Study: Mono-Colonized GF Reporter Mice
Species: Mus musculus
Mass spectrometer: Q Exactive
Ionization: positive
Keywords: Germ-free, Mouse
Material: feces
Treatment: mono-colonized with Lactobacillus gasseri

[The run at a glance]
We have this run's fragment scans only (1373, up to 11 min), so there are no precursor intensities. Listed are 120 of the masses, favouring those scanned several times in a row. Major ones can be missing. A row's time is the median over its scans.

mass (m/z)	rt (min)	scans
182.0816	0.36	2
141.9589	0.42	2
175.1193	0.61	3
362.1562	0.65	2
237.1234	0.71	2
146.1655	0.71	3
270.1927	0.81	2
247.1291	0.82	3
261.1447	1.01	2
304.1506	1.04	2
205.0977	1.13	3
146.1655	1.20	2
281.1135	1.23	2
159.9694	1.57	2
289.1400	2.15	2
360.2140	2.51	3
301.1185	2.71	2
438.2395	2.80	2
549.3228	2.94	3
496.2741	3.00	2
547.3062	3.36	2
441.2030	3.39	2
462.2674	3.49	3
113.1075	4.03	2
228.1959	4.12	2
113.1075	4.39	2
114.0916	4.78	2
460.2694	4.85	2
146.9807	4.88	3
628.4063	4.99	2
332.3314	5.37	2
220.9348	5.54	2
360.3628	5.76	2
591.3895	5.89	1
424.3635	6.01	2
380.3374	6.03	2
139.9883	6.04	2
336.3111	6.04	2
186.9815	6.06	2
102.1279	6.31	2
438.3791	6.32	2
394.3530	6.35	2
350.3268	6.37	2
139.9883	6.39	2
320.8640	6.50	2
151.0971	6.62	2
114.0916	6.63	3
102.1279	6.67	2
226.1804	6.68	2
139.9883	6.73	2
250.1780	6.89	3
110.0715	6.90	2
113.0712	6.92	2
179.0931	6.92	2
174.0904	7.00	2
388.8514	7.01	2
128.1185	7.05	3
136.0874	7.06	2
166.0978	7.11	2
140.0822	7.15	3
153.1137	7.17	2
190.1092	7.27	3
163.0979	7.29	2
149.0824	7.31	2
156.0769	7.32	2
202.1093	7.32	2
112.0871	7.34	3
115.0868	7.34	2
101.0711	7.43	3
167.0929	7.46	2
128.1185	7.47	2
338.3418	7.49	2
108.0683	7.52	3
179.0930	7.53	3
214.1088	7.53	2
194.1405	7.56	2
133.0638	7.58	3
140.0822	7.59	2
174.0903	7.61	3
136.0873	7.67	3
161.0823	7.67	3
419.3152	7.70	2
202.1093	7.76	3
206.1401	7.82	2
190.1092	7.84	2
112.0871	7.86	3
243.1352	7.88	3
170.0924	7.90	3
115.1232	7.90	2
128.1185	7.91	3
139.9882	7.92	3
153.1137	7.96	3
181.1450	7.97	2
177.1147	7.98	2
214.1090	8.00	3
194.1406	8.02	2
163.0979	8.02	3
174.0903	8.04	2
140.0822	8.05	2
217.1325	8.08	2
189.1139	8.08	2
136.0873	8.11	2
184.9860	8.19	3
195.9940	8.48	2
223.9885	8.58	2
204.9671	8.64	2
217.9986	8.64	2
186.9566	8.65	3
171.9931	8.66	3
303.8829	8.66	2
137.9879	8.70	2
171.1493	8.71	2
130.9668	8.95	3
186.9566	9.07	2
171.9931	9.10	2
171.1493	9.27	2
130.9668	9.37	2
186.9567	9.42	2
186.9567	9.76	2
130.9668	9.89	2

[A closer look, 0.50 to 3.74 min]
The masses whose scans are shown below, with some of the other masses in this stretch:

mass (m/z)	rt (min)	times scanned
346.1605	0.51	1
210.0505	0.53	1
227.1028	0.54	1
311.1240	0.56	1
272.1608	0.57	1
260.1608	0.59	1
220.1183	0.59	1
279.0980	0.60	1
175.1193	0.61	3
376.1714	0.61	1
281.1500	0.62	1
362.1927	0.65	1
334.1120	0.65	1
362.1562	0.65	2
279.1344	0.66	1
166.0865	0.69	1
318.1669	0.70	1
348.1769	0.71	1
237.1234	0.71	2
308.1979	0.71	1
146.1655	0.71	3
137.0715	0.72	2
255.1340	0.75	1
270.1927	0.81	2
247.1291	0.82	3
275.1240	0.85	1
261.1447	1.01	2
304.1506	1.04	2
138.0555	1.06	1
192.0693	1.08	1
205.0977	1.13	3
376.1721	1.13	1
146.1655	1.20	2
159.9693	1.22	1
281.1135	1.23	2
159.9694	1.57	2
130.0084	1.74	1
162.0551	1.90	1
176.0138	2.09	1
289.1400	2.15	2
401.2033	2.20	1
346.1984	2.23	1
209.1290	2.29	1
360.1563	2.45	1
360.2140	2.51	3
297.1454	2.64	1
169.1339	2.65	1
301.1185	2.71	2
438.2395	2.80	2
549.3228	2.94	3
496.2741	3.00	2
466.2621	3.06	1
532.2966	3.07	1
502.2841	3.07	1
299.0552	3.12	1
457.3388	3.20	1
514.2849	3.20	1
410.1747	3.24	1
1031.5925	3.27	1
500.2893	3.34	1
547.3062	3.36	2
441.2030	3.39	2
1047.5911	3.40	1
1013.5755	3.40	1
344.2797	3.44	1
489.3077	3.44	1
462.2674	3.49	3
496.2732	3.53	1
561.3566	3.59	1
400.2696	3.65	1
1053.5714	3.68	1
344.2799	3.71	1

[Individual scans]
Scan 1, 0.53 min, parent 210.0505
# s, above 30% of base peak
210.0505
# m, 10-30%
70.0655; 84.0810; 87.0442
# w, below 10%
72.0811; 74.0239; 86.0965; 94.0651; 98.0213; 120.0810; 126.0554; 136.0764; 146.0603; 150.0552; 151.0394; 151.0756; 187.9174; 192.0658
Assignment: Low-mass fragments fit 126.0554 C6H8NO2+, 87.0442 C4H7O2+, 74.0239 C2H4NO2+.

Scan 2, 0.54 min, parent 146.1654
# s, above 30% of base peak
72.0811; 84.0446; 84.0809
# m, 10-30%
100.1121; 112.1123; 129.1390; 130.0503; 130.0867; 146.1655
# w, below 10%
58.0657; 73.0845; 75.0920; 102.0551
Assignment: Precursor loses NH3 to 129.1390. C7H19N3, seen as [M+H]+; assigned to spermidine, NCCCCNCCCN. Some main peaks are unassigned, so the spectrum may be mixed.

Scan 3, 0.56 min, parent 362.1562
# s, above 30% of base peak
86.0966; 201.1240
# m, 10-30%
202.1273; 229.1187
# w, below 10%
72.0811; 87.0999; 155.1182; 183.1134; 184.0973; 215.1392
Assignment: Ion C14H24N3O8+, likely [M+H]+ of C14H23N3O8; structure open. Likely class: Peptidomimetics.
Structure candidates for C14H23N3O8 [M+H]+, most likely first: Asp-Ile-Asp, CCC(C)C(NC(=O)C(N)CC(=O)O)C(=O)NC(CC(=O)O)C(=O)O: 0.10; Asp-Leu-Asp, CC(C)CC(NC(=O)C(N)CC(=O)O)C(=O)NC(CC(=O)O)C(=O)O: 0.08; CC(C)CC(NC(=O)CC(N)C(=O)O)C(=O)NC(CC(=O)O)C(=O)O (in silico): 0.04; something else: 0.78

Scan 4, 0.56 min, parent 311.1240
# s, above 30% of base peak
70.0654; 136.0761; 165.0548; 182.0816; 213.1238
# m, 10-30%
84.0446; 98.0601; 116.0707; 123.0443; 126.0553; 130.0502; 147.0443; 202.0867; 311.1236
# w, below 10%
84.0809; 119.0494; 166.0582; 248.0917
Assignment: [M+H]+ of C14H18N2O6. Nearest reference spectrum Glutamyltyrosine, NC(CCC(O)=NC(Cc1ccc(O)cc1)C(=O)O)C(=O)O; the fit is partial, so an isomer is as likely. Belongs to Organic acids and derivatives / Carboxylic acids and derivatives.

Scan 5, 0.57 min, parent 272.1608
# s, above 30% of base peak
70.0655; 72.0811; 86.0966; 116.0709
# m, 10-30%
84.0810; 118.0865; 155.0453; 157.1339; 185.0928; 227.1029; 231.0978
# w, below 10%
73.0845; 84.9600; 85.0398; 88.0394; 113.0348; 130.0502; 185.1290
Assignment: Ion C12H22N3O4+, likely [M+H]+ of C12H21N3O4; structure open.

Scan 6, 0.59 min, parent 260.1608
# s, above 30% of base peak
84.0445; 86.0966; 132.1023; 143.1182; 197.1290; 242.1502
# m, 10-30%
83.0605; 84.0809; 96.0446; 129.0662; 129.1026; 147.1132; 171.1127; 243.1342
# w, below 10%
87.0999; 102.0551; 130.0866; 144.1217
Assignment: Ion C11H22N3O4+, likely [M+H]+ of C11H21N3O4; structure open. Likely class: Carboxylic acids and derivatives.
Structure candidates for C11H21N3O4 [M+H]+, most likely first: Gln-Ile, CCC(C)C(NC(=O)C(N)CCC(N)=O)C(=O)O: 0.13; Gln-Leu, CC(C)CC(NC(=O)C(N)CCC(N)=O)C(=O)O: 0.04; something else: 0.83

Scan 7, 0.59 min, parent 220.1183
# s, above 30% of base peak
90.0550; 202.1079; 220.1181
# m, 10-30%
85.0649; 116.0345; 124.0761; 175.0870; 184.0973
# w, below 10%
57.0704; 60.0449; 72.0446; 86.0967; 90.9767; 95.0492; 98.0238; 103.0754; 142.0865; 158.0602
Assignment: [M+H]+, C9H17NO5, CC(C)(CO)C(O)C(=O)NCCC(=O)O, pantothenic acid [level 2]. Belongs to Organic oxygen compounds > Organooxygen compounds.

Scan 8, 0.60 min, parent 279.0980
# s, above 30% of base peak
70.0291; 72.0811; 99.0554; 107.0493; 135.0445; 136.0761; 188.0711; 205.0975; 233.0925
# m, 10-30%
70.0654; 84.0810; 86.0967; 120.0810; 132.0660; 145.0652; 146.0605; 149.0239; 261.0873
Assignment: Ion C13H15N2O5+, likely [M+H]+ of C13H14N2O5; structure open. Likely class: Carboxylic acids and derivatives.
Structure candidates for C13H14N2O5 [M+H]+, most likely first: O=C(O)CC1NC(=O)C(Cc2ccc(O)cc2)NC1=O (in silico): 0.13; something else: 0.87

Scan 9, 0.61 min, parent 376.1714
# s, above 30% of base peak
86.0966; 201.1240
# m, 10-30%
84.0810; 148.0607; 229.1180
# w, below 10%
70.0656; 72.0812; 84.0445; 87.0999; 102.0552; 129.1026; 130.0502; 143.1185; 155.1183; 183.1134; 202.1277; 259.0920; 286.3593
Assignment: Ion C15H26N3O8+, likely [M+H]+ of C15H25N3O8; structure open.
Structure candidates for C15H25N3O8 [M+H]+, most likely first: Asp-Ile-Glu, CCC(C)C(NC(=O)C(N)CC(=O)O)C(=O)NC(CCC(=O)O)C(=O)O: 0.07; Asp-Leu-Glu, CC(C)CC(NC(=O)C(N)CC(=O)O)C(=O)NC(CCC(=O)O)C(=O)O: 0.05; something else: 0.88

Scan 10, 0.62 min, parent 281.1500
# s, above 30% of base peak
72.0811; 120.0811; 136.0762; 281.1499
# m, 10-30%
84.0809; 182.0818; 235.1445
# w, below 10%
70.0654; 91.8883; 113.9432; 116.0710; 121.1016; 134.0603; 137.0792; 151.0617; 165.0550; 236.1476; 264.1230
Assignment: Ion C14H21N2O4+, likely [M+H]+ of C14H20N2O4; structure open. Likely class: Carboxylic acids and derivatives.
Structure candidates for C14H20N2O4 [M+H]+, most likely first: Val-Tyr, CC(C)C(N)C(=O)NC(Cc1ccc(O)cc1)C(=O)O: 0.17; Tyrosyl-Valine, CC(C)C(NC(=O)C(N)Cc1ccc(O)cc1)C(=O)O: 0.04; something else: 0.79

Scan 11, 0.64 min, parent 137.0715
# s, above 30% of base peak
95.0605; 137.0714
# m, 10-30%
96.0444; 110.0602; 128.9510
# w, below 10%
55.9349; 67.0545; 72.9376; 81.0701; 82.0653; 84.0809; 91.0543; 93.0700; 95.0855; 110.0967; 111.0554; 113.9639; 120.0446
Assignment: Composition C7H9N2O+; not identified further.

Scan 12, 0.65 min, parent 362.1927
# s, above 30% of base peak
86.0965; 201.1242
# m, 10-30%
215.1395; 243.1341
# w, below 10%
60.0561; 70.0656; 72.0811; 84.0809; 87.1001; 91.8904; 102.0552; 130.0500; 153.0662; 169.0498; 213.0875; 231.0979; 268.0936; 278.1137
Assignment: Ion C15H28N3O7+, likely [M+H]+ of C15H27N3O7; structure open. Likely class: Polypeptides.
Structure candidates for C15H27N3O7 [M+H]+, most likely first: Leu-Glu-Thr, CC(C)CC(N)C(=O)NC(CCC(=O)O)C(=O)NC(C(=O)O)C(C)O: 0.12; Ile-Glu-Thr, CCC(C)C(N)C(=O)NC(CCC(=O)O)C(=O)NC(C(=O)O)C(C)O: 0.07; something else: 0.81

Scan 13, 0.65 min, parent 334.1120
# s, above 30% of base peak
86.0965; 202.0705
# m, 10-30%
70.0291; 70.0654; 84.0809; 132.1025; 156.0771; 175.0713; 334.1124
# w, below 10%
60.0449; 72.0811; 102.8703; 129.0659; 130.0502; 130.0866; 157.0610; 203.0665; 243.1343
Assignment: Ion C12H17N5NaO5+, likely [M+Na]+ of C12H17N5O5; structure open. Likely class: Purine nucleosides.
Structure candidates for C12H17N5O5 [M+Na]+, most likely first: N2,N2-Dimethylguanosine, CN(C)c1nc2c(ncn2C2OC(CO)C(O)C2O)c(=O)[nH]1: 0.25; OCCNc1ncnc2c1ncn2C1OC(CO)C(O)C1O: 0.03; something else: 0.72

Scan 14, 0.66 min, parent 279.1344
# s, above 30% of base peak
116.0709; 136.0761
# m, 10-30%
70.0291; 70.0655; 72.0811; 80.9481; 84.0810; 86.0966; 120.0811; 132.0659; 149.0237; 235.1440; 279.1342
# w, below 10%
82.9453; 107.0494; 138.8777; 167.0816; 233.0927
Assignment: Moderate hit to tyrosyl-proline, NC(Cc1ccc(O)cc1)C(=O)N1CCCC1C(=O)O; C14H18N2O4 as [M+H]+. The formula is firmer than the structure. Belongs to Organic acids and derivatives > Carboxylic acids and derivatives.

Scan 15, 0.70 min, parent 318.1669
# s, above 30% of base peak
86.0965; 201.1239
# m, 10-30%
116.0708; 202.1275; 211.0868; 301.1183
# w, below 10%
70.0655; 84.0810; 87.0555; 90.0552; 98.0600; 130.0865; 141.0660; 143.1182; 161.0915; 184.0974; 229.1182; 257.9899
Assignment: Ion C13H24N3O6+, likely [M+H]+ of C13H23N3O6; structure open.
Structure candidates for C13H23N3O6 [M+H]+, most likely first: Asp-Ile-Ala, CCC(C)C(NC(=O)C(N)CC(=O)O)C(=O)NC(C)C(=O)O: 0.16; Leu-Asp-Ala, CC(C)CC(N)C(=O)NC(CC(=O)O)C(=O)NC(C)C(=O)O: 0.09; Asp-Leu-Ala, CC(C)CC(NC(=O)C(N)CC(=O)O)C(=O)NC(C)C(=O)O: 0.07; Ile-Asp-Ala, CCC(C)C(N)C(=O)NC(CC(=O)O)C(=O)NC(C)C(=O)O: 0.04; something else: 0.64

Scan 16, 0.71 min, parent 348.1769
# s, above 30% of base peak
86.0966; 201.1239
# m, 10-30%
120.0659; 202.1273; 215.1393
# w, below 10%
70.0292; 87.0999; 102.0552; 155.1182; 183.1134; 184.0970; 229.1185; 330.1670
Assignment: Ion C14H26N3O7+, likely [M+H]+ of C14H25N3O7; structure open.
Structure candidates for C14H25N3O7 [M+H]+, most likely first: Asp-Leu-Thr, CC(C)CC(NC(=O)C(N)CC(=O)O)C(=O)NC(C(=O)O)C(C)O: 0.20; Asp-Ile-Thr, CCC(C)C(NC(=O)C(N)CC(=O)O)C(=O)NC(C(=O)O)C(C)O: 0.13; something else: 0.67

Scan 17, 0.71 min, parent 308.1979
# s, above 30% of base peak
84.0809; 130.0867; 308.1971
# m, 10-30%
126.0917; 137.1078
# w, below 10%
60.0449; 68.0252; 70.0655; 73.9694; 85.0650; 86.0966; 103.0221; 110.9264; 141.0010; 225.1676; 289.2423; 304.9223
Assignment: Composition C16H26N3O3+; not identified further. Likely class: Carboxylic acids and derivatives.
Structure candidates for C16H25N3O3 [M+H]+, most likely first: CC(=O)NC(CCCCn1c(C)nc2c1CCCC2)C(=O)O (in silico): 0.09; CC(=O)NC(CCCCn1ccnc1C1CCCC1)C(=O)O (in silico): 0.04; something else: 0.87

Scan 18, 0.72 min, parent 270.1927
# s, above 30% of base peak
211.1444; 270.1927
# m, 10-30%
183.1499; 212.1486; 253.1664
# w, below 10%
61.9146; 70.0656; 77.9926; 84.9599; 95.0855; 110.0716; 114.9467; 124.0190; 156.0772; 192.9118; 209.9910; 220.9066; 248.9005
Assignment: Ion C12H24N5O2+, likely [M+H]+ of C12H23N5O2; structure open. Likely class: Carboxylic acids and derivatives.
Structure candidates for C12H23N5O2 [M+H]+, most likely first: cyclo(L-Leu-Arg), CC(C)CC1NC(=O)C(CCCNC(=N)N)NC1=O: 0.36; CCC(C)C1NC(=O)C(CCCNC(=N)N)NC1=O (in silico): 0.08; something else: 0.56

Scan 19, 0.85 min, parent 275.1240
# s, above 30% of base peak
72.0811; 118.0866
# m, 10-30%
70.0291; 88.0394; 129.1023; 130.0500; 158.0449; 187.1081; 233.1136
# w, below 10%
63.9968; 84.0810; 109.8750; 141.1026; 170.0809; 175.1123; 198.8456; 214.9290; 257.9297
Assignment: Ion C11H19N2O6+, likely [M+H]+ of C11H18N2O6; structure open. Likely class: Carboxylic acids and derivatives.

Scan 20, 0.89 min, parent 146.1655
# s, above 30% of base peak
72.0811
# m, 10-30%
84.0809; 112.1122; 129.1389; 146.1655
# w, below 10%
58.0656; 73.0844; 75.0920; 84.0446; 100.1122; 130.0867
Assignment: [M+H]+ of spermidine (C7H19N3); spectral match. NCCCCNCCCN. Compound class: Organic nitrogen compounds > Organonitrogen compounds.

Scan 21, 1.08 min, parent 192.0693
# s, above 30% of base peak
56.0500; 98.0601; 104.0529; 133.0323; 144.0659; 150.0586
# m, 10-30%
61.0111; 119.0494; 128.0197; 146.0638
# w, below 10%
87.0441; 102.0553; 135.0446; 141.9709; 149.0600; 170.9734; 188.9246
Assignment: N-acetyl-dl-methionine, C7H13NO3S, [M+H]+, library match (level 2). SMILES CSCCC(N=C(C)O)C(=O)O The spectrum does not separate it from CCCC(=O)NC(CS)C(=O)O. (Organic acids and derivatives / Carboxylic acids and derivatives)

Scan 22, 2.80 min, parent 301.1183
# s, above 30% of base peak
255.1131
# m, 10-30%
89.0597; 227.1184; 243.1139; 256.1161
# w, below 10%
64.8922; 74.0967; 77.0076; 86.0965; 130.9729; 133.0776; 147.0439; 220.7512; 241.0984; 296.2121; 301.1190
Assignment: Ion C16H17N2O4+, likely [M+H]+ of C16H16N2O4; structure open.

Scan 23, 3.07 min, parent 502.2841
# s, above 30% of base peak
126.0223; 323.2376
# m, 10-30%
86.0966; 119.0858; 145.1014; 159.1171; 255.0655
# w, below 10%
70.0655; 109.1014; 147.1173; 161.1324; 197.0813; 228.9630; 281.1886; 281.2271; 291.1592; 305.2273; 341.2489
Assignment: Ion C25H44NO7S+, likely [M+H]+ of C25H43NO7S; structure open. Likely class: Steroids and steroid derivatives.
Structure candidates for C25H43NO7S [M+H]+, most likely first: CC(CC(=O)NCCS(=O)(=O)O)C1CCC2C3C(O)C(O)C4CC(O)CCC4(C)C3CCC12C (in silico): 0.19; CC12CCC(O)CC1CC(O)C1C2CC(O)C2(C)C(CCCC(=O)NCCS(=O)(=O)O)CCC12: 0.03; something else: 0.78

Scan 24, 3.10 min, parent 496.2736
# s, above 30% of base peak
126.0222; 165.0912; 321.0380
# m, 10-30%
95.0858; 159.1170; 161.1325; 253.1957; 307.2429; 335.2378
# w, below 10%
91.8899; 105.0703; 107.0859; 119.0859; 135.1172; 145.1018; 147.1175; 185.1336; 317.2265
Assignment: Composition C26H42NO6S+; not identified further. Likely class: Steroids and steroid derivatives. Possibly formed in the source.

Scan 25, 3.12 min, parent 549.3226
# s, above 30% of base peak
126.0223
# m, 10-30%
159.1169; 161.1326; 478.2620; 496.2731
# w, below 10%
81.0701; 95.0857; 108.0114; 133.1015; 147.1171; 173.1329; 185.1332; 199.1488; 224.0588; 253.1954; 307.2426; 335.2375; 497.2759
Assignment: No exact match. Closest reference: taurohyocholic acid, CC(CCC(=O)NCCS(=O)(=O)O)C1CCC2C3C(O)C(O)C4CC(O)CCC4(C)C3CCC12C ([M+NH4]+ 533.3255), shifted by +15.9949 (+O). (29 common, 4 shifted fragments) That gives C26H45NO8S ([M+NH4]+). Most simply an extra oxygen (hydroxylated or oxidized form), position undetermined. The link is tentative.

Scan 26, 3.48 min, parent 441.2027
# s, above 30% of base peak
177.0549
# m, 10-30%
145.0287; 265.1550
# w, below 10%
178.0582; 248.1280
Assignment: Tentative: Diferuloyl putrescine (C24H28N2O6, [M+H]+), COc1cc(C=CC(=O)NCCCCNC(=O)C=Cc2ccc(O)c(OC)c2)ccc1O, or a close isomer. Compound class: Benzenoids > Phenols.

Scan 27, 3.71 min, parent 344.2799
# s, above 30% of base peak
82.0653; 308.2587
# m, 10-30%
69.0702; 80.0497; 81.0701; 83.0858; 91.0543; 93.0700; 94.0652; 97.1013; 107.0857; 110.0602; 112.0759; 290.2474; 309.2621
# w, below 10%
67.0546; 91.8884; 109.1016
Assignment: Composition C19H38NO4+; not identified further.

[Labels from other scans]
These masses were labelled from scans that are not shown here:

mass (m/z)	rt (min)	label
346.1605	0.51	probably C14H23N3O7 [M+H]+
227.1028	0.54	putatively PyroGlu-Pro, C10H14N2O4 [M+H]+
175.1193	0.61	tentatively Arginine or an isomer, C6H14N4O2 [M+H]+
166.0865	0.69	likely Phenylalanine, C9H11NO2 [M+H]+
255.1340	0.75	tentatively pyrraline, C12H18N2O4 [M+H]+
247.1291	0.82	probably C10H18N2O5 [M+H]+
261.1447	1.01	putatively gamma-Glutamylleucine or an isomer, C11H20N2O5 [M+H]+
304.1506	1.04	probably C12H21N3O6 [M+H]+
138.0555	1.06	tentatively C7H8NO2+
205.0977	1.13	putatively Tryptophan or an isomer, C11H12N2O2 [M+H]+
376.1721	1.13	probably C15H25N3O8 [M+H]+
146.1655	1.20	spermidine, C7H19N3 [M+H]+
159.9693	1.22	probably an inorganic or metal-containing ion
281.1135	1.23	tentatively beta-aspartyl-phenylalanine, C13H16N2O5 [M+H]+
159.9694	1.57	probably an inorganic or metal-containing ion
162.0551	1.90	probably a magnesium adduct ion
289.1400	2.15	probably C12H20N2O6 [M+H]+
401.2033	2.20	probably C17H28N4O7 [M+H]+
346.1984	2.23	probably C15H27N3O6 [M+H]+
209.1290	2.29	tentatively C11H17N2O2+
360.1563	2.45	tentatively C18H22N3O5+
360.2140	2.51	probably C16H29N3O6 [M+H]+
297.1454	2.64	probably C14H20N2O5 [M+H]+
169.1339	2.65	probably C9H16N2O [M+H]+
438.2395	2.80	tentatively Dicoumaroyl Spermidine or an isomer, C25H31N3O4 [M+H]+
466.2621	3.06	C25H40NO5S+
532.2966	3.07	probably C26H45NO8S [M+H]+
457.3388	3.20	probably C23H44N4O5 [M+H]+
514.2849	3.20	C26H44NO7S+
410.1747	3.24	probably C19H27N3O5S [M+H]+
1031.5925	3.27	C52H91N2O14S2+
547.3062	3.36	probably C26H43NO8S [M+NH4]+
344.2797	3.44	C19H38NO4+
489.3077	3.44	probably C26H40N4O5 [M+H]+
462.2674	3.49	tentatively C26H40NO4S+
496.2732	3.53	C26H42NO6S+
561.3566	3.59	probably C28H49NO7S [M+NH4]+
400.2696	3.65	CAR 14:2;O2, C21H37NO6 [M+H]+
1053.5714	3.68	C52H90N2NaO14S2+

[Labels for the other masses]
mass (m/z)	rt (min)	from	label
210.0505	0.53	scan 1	not assigned
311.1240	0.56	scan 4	tentatively Glutamyltyrosine or an isomer, C14H18N2O6 [M+H]+
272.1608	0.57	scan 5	probably C12H21N3O4 [M+H]+
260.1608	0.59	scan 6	probably C11H21N3O4 [M+H]+
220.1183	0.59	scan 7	putatively pantothenic acid, C9H17NO5 [M+H]+
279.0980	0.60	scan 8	probably C13H14N2O5 [M+H]+
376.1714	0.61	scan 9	probably C15H25N3O8 [M+H]+
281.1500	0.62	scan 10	probably C14H20N2O4 [M+H]+
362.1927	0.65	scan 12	probably C15H27N3O7 [M+H]+
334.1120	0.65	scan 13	probably C12H17N5O5 [M+Na]+
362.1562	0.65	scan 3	probably C14H23N3O8 [M+H]+
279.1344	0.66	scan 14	tentatively tyrosyl-proline or an isomer, C14H18N2O4 [M+H]+
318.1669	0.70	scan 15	probably C13H23N3O6 [M+H]+
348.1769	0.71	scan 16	probably C14H25N3O7 [M+H]+
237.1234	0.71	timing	probably [M+H-H2O]+ of the molecule that gives 255.1340 (tentatively pyrraline)
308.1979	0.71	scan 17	C16H26N3O3+
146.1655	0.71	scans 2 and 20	likely spermidine, C7H19N3 [M+H]+ (the spectrum may be mixed)
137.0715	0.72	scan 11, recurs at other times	C7H9N2O+ (perhaps background, or a peak's tail)
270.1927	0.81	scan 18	probably C12H23N5O2 [M+H]+
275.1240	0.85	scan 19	probably C11H18N2O6 [M+H]+
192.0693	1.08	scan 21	putatively N-acetyl-dl-methionine or an isomer, C7H13NO3S [M+H]+
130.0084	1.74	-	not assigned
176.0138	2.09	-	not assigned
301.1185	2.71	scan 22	probably C16H16N2O4 [M+H]+
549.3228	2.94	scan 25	probably C26H45NO8S [M+NH4]+
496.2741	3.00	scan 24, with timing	probably [M+H-2H2O]+ of the molecule that gives 549.3228 (C26H45NO8S)
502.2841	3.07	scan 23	probably C25H43NO7S [M+H]+
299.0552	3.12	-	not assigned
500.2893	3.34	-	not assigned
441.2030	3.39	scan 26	tentatively Diferuloyl putrescine or an isomer, C24H28N2O6 [M+H]+
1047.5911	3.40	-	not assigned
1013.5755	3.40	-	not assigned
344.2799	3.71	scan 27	C19H38NO4+

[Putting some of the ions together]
- At 0.75 min, 2 masses probably come from one molecule, tentatively pyrraline (C12H18N2O4): 255.1340 [M+H]+ and 237.1234 [M+H-H2O]+.
- At 2.94 min, 2 masses probably come from one molecule, C26H45NO8S: 549.3228 [M+NH4]+ and 496.2741 [M+H-2H2O]+.